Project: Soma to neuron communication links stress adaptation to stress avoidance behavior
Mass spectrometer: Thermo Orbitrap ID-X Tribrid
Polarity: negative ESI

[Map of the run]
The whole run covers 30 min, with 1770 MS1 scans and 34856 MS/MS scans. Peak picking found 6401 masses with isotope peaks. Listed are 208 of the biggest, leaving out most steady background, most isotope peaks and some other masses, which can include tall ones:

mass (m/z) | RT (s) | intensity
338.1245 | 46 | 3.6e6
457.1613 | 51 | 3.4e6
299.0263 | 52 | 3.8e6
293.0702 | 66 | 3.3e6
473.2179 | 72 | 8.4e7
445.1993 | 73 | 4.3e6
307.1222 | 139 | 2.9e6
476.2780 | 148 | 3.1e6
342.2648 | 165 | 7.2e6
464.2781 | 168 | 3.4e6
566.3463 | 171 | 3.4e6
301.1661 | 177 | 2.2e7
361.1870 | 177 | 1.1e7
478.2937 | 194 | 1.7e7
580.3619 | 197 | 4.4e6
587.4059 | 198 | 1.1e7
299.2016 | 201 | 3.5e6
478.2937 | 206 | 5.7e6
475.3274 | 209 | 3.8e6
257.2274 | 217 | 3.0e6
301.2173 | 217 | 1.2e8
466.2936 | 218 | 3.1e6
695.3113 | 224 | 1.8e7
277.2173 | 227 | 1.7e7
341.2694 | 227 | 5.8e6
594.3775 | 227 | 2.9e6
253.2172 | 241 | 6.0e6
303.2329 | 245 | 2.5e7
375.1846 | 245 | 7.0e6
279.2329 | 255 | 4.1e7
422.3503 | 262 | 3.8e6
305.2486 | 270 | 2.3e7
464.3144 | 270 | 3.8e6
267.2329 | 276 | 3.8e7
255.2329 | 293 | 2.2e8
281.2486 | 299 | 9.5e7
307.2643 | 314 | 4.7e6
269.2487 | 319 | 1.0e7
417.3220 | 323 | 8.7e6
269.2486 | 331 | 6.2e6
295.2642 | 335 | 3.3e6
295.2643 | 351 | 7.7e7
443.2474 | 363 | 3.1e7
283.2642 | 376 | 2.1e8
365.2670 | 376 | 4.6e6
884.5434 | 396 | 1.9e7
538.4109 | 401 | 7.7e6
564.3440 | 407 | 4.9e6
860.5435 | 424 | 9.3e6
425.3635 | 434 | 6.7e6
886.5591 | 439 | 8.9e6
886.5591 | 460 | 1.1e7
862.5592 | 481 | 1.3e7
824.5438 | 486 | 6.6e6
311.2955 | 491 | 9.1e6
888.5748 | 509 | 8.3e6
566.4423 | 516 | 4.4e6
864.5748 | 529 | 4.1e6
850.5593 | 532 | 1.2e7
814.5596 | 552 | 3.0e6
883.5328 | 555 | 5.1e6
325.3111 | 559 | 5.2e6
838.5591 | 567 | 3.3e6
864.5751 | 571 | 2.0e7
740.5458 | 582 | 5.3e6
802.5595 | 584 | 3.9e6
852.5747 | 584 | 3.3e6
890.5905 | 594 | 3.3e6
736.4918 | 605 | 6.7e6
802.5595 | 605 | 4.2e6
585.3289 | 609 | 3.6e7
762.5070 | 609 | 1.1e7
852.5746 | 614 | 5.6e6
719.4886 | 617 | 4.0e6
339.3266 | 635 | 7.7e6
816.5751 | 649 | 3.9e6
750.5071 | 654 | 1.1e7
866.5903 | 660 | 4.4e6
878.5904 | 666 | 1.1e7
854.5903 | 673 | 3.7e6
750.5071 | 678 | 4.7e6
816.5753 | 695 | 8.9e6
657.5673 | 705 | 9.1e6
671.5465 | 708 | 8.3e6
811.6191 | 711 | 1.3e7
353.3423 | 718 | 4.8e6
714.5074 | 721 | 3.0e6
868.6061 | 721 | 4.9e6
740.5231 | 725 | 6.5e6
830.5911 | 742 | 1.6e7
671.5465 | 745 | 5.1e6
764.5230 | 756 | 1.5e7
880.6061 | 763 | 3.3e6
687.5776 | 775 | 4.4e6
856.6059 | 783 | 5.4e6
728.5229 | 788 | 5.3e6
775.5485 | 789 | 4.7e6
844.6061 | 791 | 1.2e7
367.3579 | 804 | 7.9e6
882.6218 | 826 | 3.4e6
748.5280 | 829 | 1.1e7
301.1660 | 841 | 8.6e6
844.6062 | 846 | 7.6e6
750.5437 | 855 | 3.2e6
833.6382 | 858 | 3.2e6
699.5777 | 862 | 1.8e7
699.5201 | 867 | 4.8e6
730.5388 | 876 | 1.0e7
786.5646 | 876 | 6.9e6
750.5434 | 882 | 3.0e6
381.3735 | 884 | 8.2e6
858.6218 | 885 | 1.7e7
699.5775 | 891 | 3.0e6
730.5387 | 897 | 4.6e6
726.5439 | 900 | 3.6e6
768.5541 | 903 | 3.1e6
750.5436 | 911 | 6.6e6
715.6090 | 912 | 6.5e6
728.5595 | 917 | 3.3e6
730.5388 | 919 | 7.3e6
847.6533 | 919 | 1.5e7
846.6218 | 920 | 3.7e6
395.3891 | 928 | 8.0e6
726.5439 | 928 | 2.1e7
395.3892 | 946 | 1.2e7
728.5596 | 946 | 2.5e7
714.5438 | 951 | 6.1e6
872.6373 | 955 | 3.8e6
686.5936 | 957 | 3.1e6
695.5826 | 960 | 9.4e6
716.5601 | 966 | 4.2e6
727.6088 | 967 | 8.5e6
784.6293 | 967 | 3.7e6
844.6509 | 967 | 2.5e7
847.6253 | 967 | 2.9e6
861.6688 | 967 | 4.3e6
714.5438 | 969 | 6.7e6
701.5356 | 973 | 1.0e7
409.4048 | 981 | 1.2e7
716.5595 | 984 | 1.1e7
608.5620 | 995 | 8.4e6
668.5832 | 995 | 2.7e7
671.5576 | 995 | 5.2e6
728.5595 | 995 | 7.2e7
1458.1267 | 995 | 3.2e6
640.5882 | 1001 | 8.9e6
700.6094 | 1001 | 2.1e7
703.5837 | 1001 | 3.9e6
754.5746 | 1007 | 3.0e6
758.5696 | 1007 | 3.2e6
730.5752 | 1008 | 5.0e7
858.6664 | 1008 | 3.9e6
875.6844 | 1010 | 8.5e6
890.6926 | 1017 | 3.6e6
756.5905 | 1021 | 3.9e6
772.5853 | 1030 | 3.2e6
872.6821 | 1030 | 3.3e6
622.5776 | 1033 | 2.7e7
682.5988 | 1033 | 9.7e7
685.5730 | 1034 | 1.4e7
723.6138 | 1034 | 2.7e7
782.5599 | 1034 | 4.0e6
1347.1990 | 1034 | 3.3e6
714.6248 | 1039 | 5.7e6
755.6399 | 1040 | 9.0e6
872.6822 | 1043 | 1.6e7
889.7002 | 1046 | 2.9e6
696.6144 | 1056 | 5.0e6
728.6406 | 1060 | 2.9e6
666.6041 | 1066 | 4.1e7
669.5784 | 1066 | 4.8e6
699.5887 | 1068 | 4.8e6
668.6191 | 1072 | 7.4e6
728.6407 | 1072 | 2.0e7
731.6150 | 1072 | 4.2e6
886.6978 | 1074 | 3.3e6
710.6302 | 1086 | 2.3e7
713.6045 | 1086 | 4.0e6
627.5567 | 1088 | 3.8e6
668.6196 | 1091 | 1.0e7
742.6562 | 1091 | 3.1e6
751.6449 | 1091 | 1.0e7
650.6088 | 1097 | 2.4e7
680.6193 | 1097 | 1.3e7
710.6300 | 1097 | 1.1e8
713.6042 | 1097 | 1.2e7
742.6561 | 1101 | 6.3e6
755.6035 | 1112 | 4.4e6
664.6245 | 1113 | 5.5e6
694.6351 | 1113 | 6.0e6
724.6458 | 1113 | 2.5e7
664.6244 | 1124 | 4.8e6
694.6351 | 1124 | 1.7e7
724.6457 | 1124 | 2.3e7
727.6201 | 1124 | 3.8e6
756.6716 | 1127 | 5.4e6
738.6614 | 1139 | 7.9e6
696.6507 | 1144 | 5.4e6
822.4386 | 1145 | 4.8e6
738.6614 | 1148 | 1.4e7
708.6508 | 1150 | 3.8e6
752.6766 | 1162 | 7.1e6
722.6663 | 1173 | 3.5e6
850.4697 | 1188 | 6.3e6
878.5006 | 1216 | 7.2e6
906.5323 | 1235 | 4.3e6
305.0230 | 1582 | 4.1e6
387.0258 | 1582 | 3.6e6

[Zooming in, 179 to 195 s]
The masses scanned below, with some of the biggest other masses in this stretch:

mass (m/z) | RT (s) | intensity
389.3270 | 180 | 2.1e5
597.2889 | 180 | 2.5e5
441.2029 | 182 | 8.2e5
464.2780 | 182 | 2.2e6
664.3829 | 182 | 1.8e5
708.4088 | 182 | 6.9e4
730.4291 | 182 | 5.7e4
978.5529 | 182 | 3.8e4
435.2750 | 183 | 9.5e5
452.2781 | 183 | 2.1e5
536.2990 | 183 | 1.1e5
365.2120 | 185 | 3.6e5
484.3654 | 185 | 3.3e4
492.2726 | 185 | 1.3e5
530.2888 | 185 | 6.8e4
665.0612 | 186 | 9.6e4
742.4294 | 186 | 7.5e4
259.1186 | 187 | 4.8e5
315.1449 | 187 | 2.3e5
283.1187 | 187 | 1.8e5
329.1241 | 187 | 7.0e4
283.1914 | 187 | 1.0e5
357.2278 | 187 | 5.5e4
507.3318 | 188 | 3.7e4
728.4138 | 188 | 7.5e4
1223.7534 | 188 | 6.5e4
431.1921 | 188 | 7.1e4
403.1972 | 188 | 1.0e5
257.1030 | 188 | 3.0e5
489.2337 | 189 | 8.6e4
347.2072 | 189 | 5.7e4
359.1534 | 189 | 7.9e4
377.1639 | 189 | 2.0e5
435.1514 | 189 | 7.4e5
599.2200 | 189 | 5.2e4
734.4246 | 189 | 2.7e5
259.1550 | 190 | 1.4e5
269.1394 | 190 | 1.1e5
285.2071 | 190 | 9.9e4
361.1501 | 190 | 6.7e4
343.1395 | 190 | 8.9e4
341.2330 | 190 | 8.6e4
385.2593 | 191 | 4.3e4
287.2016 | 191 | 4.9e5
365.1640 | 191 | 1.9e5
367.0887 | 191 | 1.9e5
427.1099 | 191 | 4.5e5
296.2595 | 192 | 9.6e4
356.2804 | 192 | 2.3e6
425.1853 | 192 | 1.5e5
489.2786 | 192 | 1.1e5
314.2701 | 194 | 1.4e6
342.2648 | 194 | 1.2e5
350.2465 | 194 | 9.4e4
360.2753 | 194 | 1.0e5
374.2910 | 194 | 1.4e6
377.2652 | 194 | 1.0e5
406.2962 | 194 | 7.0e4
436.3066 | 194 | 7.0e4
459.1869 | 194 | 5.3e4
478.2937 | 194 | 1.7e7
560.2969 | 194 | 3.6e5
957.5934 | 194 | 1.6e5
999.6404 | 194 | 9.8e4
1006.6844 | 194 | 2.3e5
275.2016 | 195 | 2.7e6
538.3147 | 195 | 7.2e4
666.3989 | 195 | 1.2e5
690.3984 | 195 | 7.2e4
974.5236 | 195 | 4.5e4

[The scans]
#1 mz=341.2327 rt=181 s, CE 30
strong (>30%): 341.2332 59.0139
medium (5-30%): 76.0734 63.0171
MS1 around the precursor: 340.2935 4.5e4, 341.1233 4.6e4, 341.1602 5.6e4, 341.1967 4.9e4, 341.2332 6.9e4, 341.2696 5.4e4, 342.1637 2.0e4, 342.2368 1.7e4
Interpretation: The ion is C19H33O5-. A better scan would help confirm this. The spectrum may be mixed.

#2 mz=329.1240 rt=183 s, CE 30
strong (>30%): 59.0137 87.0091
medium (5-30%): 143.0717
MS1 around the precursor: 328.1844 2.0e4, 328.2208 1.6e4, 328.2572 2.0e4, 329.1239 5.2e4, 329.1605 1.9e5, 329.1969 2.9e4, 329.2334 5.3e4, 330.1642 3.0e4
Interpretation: Ion formula probably C15H21O8-. A better scan would help confirm this. The spectrum may be mixed.
Assigned peaks: 143.0717: C7H11O3- (C8H10O5 lost); 87.0091: C3H3O3-; 59.0137: C2H3O2-

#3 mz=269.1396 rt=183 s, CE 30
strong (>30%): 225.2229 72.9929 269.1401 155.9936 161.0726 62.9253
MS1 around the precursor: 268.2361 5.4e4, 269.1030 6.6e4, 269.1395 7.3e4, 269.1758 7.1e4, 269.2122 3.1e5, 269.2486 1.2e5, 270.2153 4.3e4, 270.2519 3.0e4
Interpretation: Ion formula probably C14H21O5-. A better scan would help confirm this. The spectrum may be mixed.

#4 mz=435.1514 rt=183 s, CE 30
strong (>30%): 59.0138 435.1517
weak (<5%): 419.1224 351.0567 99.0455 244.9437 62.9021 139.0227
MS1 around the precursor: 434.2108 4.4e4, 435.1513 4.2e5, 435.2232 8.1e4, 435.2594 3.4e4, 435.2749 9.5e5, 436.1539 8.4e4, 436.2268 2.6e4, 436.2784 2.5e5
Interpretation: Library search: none. Formula candidates: C18H27O12- 0.41; C22H28ClN2O3S- 0.10. The spectrum may be mixed.

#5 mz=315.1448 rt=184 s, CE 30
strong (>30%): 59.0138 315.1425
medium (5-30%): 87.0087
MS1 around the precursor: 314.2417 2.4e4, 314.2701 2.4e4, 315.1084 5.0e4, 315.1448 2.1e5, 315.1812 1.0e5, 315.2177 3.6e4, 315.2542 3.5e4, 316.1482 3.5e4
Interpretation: Ion formula probably C15H23O7-. The spectrum may be mixed.
Assigned peaks: 315.1425: C15H23O7- precursor; 87.0087: C3H3O3-; 59.0138: C2H3O2-

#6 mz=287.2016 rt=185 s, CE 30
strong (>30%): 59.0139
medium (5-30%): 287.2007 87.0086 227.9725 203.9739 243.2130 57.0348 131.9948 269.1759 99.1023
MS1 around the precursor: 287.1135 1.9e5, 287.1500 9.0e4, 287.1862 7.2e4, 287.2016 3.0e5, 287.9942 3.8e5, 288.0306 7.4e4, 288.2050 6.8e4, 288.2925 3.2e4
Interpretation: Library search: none. Formula candidates: C19H27O2- 0.53. The first would be C19H28O2 as [M-H]-. If C19H27O2-: assigned product ions: 59.0139 C2H3O2-, 57.0348 C3H5O-. The spectrum may be mixed.

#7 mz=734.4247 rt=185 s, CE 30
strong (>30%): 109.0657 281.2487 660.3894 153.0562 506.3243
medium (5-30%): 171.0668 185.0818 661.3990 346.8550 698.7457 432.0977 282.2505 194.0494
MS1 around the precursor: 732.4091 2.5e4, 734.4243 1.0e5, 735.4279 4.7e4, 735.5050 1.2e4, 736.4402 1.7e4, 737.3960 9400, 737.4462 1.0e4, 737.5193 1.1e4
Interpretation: The ion is C36H65NO12P-.
Assigned peaks: 660.3894: C33H59NO10P- (C3H6O2 lost); 506.3243: C25H49NO7P-; 281.2487: C18H33O2-; 185.0818: C9H13O4-; 171.0668: C8H11O4-; 153.0562: C8H9O3-; 109.0657: C7H9O-

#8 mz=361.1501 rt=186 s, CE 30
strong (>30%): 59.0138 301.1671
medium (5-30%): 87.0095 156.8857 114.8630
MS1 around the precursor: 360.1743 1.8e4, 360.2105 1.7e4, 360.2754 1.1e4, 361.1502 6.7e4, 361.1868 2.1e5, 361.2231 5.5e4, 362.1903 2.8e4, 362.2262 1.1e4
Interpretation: Ion formula probably C16H25O9-. The spectrum may be mixed.
Assigned peaks: 87.0095: C3H3O3-; 59.0138: C2H3O2-

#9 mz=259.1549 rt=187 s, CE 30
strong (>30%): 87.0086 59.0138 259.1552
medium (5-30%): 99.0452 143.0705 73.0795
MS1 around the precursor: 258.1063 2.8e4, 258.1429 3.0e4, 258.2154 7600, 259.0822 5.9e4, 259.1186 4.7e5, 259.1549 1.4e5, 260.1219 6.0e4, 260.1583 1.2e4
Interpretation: The ion is C13H23O5-.
Assigned peaks: 259.1552: C13H23O5- precursor; 143.0705: C7H11O3- (C6H12O2 lost); 99.0452: C5H7O2- (C8H16O3 lost); 87.0086: C3H3O3- (C10H20O2 lost); 59.0138: C2H3O2-

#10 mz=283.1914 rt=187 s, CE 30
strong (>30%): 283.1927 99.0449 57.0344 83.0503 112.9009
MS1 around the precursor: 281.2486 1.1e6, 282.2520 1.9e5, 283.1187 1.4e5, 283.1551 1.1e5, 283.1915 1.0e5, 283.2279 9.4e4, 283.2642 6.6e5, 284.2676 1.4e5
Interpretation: The ion is C16H27O4-.
Assigned peaks: 283.1927: C16H27O4- precursor; 99.0449: C5H7O2- (C11H20O2 lost); 83.0503: C5H7O-; 57.0344: C3H5O-

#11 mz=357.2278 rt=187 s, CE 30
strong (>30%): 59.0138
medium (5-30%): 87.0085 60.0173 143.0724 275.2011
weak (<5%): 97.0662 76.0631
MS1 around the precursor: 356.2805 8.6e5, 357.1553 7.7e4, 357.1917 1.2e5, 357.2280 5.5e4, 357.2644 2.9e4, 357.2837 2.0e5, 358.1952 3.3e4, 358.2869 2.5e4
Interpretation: Ion formula probably C19H33O6-. The spectrum may be mixed.
Assigned peaks: 275.2011: C18H27O2-; 97.0662: C6H9O-; 87.0085: C3H3O3-; 59.0138: C2H3O2-

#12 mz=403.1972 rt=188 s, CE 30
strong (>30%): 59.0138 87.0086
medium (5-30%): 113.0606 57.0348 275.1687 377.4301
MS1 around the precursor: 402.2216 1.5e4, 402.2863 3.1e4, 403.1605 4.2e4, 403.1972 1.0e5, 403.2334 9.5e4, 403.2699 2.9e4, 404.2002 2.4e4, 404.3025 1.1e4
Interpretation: The ion is C19H31O9-.
Assigned peaks: 113.0606: C6H9O2-; 87.0086: C3H3O3-; 59.0138: C2H3O2-; 57.0348: C3H5O-

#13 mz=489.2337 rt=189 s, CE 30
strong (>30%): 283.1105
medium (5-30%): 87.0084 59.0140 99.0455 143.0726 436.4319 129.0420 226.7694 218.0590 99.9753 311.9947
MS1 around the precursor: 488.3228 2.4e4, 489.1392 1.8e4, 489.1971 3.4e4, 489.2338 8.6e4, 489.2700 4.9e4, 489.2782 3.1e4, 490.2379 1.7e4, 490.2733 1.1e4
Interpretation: Ion formula probably C23H37O11-. This ion alone may not settle the call. Much of the strong signal is not assigned to this ion. The spectrum may be mixed.

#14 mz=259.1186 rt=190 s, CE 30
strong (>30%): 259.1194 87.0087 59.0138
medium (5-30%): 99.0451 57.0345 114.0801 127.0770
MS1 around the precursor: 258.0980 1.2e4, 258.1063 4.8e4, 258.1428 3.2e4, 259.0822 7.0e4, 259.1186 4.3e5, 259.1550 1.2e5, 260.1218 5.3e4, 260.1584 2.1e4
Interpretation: The ion is C12H19O6-.
Assigned peaks: 259.1194: C12H19O6- precursor; 127.0770: C7H11O2- (C5H8O4 lost); 99.0451: C5H7O2- (C7H12O4 lost); 87.0087: C3H3O3- (C9H16O3 lost); 59.0138: C2H3O2-; 57.0345: C3H5O-

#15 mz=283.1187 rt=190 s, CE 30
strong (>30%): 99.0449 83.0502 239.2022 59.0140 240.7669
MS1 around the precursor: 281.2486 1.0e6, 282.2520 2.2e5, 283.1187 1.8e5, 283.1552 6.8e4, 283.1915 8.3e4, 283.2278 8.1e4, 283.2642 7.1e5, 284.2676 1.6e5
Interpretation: The ion is C14H19O6-.
Assigned peaks: 99.0449: C5H7O2- (C9H12O4 lost); 83.0502: C5H7O-; 59.0140: C2H3O2-

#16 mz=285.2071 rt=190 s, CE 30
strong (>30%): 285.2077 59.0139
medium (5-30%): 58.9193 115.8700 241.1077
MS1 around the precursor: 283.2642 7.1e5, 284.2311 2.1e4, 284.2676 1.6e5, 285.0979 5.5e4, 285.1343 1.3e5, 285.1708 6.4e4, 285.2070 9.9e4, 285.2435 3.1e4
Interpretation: The ion is C16H29O4-.
Assigned peaks: 285.2077: C16H29O4- precursor; 59.0139: C2H3O2-

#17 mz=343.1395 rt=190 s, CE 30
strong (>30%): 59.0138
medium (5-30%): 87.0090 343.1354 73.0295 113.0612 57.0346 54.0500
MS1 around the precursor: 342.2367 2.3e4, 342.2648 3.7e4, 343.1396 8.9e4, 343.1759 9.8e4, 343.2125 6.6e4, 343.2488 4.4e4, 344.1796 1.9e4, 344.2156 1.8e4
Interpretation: The ion is C16H23O8-.
Assigned peaks: 113.0612: C6H9O2-; 87.0090: C3H3O3-; 73.0295: C3H5O2-; 59.0138: C2H3O2-; 57.0346: C3H5O-

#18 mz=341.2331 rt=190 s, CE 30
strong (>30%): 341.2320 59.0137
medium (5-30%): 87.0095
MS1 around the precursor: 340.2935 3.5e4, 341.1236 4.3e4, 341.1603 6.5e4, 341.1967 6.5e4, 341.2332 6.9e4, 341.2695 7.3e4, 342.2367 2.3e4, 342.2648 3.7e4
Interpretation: The ion is C19H33O5-.
Assigned peaks: 341.2320: C19H33O5- precursor; 87.0095: C3H3O3-; 59.0137: C2H3O2-

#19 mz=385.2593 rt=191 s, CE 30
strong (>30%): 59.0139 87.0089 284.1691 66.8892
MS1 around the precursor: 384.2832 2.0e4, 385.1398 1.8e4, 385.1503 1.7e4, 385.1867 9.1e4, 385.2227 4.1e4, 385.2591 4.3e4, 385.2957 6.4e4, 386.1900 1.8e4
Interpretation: The ion is C21H37O6-.
Assigned peaks: 87.0089: C3H3O3-; 59.0139: C2H3O2-

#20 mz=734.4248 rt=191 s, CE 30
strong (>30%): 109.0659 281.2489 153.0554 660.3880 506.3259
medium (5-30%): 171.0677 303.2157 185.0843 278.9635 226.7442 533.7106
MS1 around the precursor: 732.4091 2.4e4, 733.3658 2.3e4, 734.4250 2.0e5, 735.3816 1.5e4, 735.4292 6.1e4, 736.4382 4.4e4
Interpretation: The ion is C36H65NO12P-.
Assigned peaks: 660.3880: C33H59NO10P- (C3H6O2 lost); 506.3259: C25H49NO7P-; 281.2489: C18H33O2-; 153.0554: C8H9O3-; 109.0659: C7H9O-

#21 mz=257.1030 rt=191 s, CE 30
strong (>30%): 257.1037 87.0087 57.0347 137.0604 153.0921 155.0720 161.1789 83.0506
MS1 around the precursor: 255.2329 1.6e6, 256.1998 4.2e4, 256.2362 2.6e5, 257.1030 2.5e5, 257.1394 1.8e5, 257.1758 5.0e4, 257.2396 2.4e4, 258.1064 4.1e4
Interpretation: The ion is C12H17O6-.
Assigned peaks: 257.1037: C12H17O6- precursor; 155.0720: C8H11O3- (C4H6O3 lost); 153.0921: C9H13O2- (C3H4O4 lost); 137.0604: C8H9O2- (C4H8O4 lost); 87.0087: C3H3O3- (C9H14O3 lost); 83.0506: C5H7O- (C7H10O5 lost); 57.0347: C3H5O-

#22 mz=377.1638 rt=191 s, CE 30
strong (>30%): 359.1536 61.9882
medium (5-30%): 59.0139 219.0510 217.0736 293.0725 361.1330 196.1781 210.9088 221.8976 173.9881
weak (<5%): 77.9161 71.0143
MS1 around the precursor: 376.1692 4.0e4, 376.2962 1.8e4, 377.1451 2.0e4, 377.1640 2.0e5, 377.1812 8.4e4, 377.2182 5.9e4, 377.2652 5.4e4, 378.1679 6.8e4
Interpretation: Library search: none. No confident formula. Neutral losses: H2O to 359.1536. The spectrum may be mixed.

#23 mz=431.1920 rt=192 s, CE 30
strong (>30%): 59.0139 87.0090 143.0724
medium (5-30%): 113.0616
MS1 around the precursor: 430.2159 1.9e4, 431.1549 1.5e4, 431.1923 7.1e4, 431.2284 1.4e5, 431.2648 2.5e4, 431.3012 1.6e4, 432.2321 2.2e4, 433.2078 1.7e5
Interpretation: The ion is C20H31O10-.
Assigned peaks: 143.0724: C7H11O3-; 113.0616: C6H9O2-; 87.0090: C3H3O3-; 59.0139: C2H3O2-

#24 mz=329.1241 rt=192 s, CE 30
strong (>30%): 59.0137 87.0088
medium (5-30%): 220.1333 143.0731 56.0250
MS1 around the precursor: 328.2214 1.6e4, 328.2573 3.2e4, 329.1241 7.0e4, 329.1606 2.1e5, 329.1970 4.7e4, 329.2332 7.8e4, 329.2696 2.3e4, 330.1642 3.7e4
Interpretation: Ion formula probably C15H21O8-. The spectrum may be mixed.
Assigned peaks: 87.0088: C3H3O3-; 59.0137: C2H3O2-

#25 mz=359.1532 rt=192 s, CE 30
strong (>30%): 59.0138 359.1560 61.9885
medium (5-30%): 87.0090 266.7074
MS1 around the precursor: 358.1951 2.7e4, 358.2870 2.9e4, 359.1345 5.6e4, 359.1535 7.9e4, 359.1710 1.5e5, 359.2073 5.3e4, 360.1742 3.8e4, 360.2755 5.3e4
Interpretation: Ion formula probably C17H25O8-. The selected precursor is its M+2 isotope peak. The spectrum may be mixed.

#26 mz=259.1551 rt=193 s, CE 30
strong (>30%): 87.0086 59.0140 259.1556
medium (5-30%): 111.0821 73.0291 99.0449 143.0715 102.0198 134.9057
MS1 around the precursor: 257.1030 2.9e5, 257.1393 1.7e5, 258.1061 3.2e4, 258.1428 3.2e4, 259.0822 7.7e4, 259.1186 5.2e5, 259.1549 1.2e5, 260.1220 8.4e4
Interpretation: The ion is C13H23O5-.
Assigned peaks: 259.1556: C13H23O5- precursor; 143.0715: C7H11O3- (C6H12O2 lost); 111.0821: C7H11O- (C6H12O4 lost); 99.0449: C5H7O2- (C8H16O3 lost); 87.0086: C3H3O3- (C10H20O2 lost); 73.0291: C3H5O2- (C10H18O3 lost); 59.0140: C2H3O2-

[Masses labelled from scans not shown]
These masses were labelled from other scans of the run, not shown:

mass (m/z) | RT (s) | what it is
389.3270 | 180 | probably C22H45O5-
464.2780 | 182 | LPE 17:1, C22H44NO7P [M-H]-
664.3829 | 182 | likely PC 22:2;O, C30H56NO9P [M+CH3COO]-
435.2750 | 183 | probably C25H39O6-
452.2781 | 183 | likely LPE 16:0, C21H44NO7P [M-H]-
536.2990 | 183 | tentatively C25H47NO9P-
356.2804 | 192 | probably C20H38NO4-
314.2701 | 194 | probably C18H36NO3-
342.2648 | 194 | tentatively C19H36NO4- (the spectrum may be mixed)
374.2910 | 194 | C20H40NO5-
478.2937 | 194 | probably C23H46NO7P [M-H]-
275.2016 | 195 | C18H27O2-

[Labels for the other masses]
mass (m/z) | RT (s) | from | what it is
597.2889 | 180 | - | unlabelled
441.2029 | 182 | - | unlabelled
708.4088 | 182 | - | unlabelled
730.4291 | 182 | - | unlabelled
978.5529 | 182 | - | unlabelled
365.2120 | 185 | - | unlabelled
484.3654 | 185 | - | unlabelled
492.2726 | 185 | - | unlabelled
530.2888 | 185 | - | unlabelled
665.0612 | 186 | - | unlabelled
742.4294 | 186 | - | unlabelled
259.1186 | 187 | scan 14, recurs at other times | C12H19O6- (perhaps background, or a peak's tail)
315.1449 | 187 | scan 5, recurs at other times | tentatively C15H23O7- (the spectrum may be mixed) (perhaps background, or a peak's tail)
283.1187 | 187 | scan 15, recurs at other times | C14H19O6- (perhaps background, or a peak's tail)
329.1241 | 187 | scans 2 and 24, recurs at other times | tentatively C15H21O8- (the spectrum may be mixed) (perhaps background, or a peak's tail)
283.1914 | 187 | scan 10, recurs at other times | C16H27O4- (perhaps background, or a peak's tail)
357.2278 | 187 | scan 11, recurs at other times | tentatively C19H33O6- (the spectrum may be mixed) (perhaps background, or a peak's tail)
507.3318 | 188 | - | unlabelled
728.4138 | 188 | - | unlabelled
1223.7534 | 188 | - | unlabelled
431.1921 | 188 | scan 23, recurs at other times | C20H31O10- (perhaps background, or a peak's tail)
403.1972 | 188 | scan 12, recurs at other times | C19H31O9- (perhaps background, or a peak's tail)
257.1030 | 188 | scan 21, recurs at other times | C12H17O6- (perhaps background, or a peak's tail)
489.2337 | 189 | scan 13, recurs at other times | tentatively C23H37O11- (the spectrum may be mixed) (perhaps background, or a peak's tail)
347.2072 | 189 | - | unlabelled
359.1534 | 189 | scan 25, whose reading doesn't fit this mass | unlabelled
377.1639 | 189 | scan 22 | unlabelled
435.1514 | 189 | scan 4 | unlabelled
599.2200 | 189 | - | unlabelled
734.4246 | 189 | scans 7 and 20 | C36H65NO12P-
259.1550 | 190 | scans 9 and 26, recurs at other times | C13H23O5- (perhaps background, or a peak's tail)
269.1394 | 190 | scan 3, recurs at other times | tentatively C14H21O5- (the spectrum may be mixed) (perhaps background, or a peak's tail)
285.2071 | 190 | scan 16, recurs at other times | C16H29O4- (perhaps background, or a peak's tail)
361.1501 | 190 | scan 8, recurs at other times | tentatively C16H25O9- (the spectrum may be mixed) (perhaps background, or a peak's tail)
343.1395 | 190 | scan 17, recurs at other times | C16H23O8- (perhaps background, or a peak's tail)
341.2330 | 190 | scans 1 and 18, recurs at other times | probably C19H33O5- (the spectrum may be mixed) (perhaps background, or a peak's tail)
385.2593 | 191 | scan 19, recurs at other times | C21H37O6- (perhaps background, or a peak's tail)
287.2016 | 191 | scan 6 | unlabelled
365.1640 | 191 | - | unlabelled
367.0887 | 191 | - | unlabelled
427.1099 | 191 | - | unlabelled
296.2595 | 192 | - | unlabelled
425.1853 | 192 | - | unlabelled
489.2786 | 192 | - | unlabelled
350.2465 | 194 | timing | probably [M+Cl]- of the molecule that gives 314.2701 (C18H37NO3)
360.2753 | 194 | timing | probably [M+HCOO]- of the molecule that gives 314.2701 (C18H37NO3)
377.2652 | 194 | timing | probably [M+NO3]- of the molecule that gives 314.2701 (C18H37NO3)
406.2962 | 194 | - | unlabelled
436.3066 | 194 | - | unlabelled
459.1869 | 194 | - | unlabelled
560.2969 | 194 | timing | probably [M-H+CH3COONa]- of the molecule that gives 478.2937 (C23H46NO7P)
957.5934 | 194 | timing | probably [2M-H]- of the molecule that gives 478.2937 (C23H46NO7P)
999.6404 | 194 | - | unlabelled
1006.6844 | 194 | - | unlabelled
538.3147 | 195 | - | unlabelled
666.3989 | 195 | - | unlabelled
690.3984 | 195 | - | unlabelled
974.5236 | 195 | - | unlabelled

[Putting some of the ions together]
- At 194 s, 3 masses probably come from one molecule, C23H46NO7P: 478.2937 [M-H]-, 560.2969 [M-H+CH3COONa]- and 957.5934 [2M-H]-.
- At 194 s, 4 masses probably come from one molecule, C18H37NO3: 314.2701 [M-H]-, 360.2753 [M+HCOO]-, 350.2465 [M+Cl]- and 377.2652 [M+NO3]-.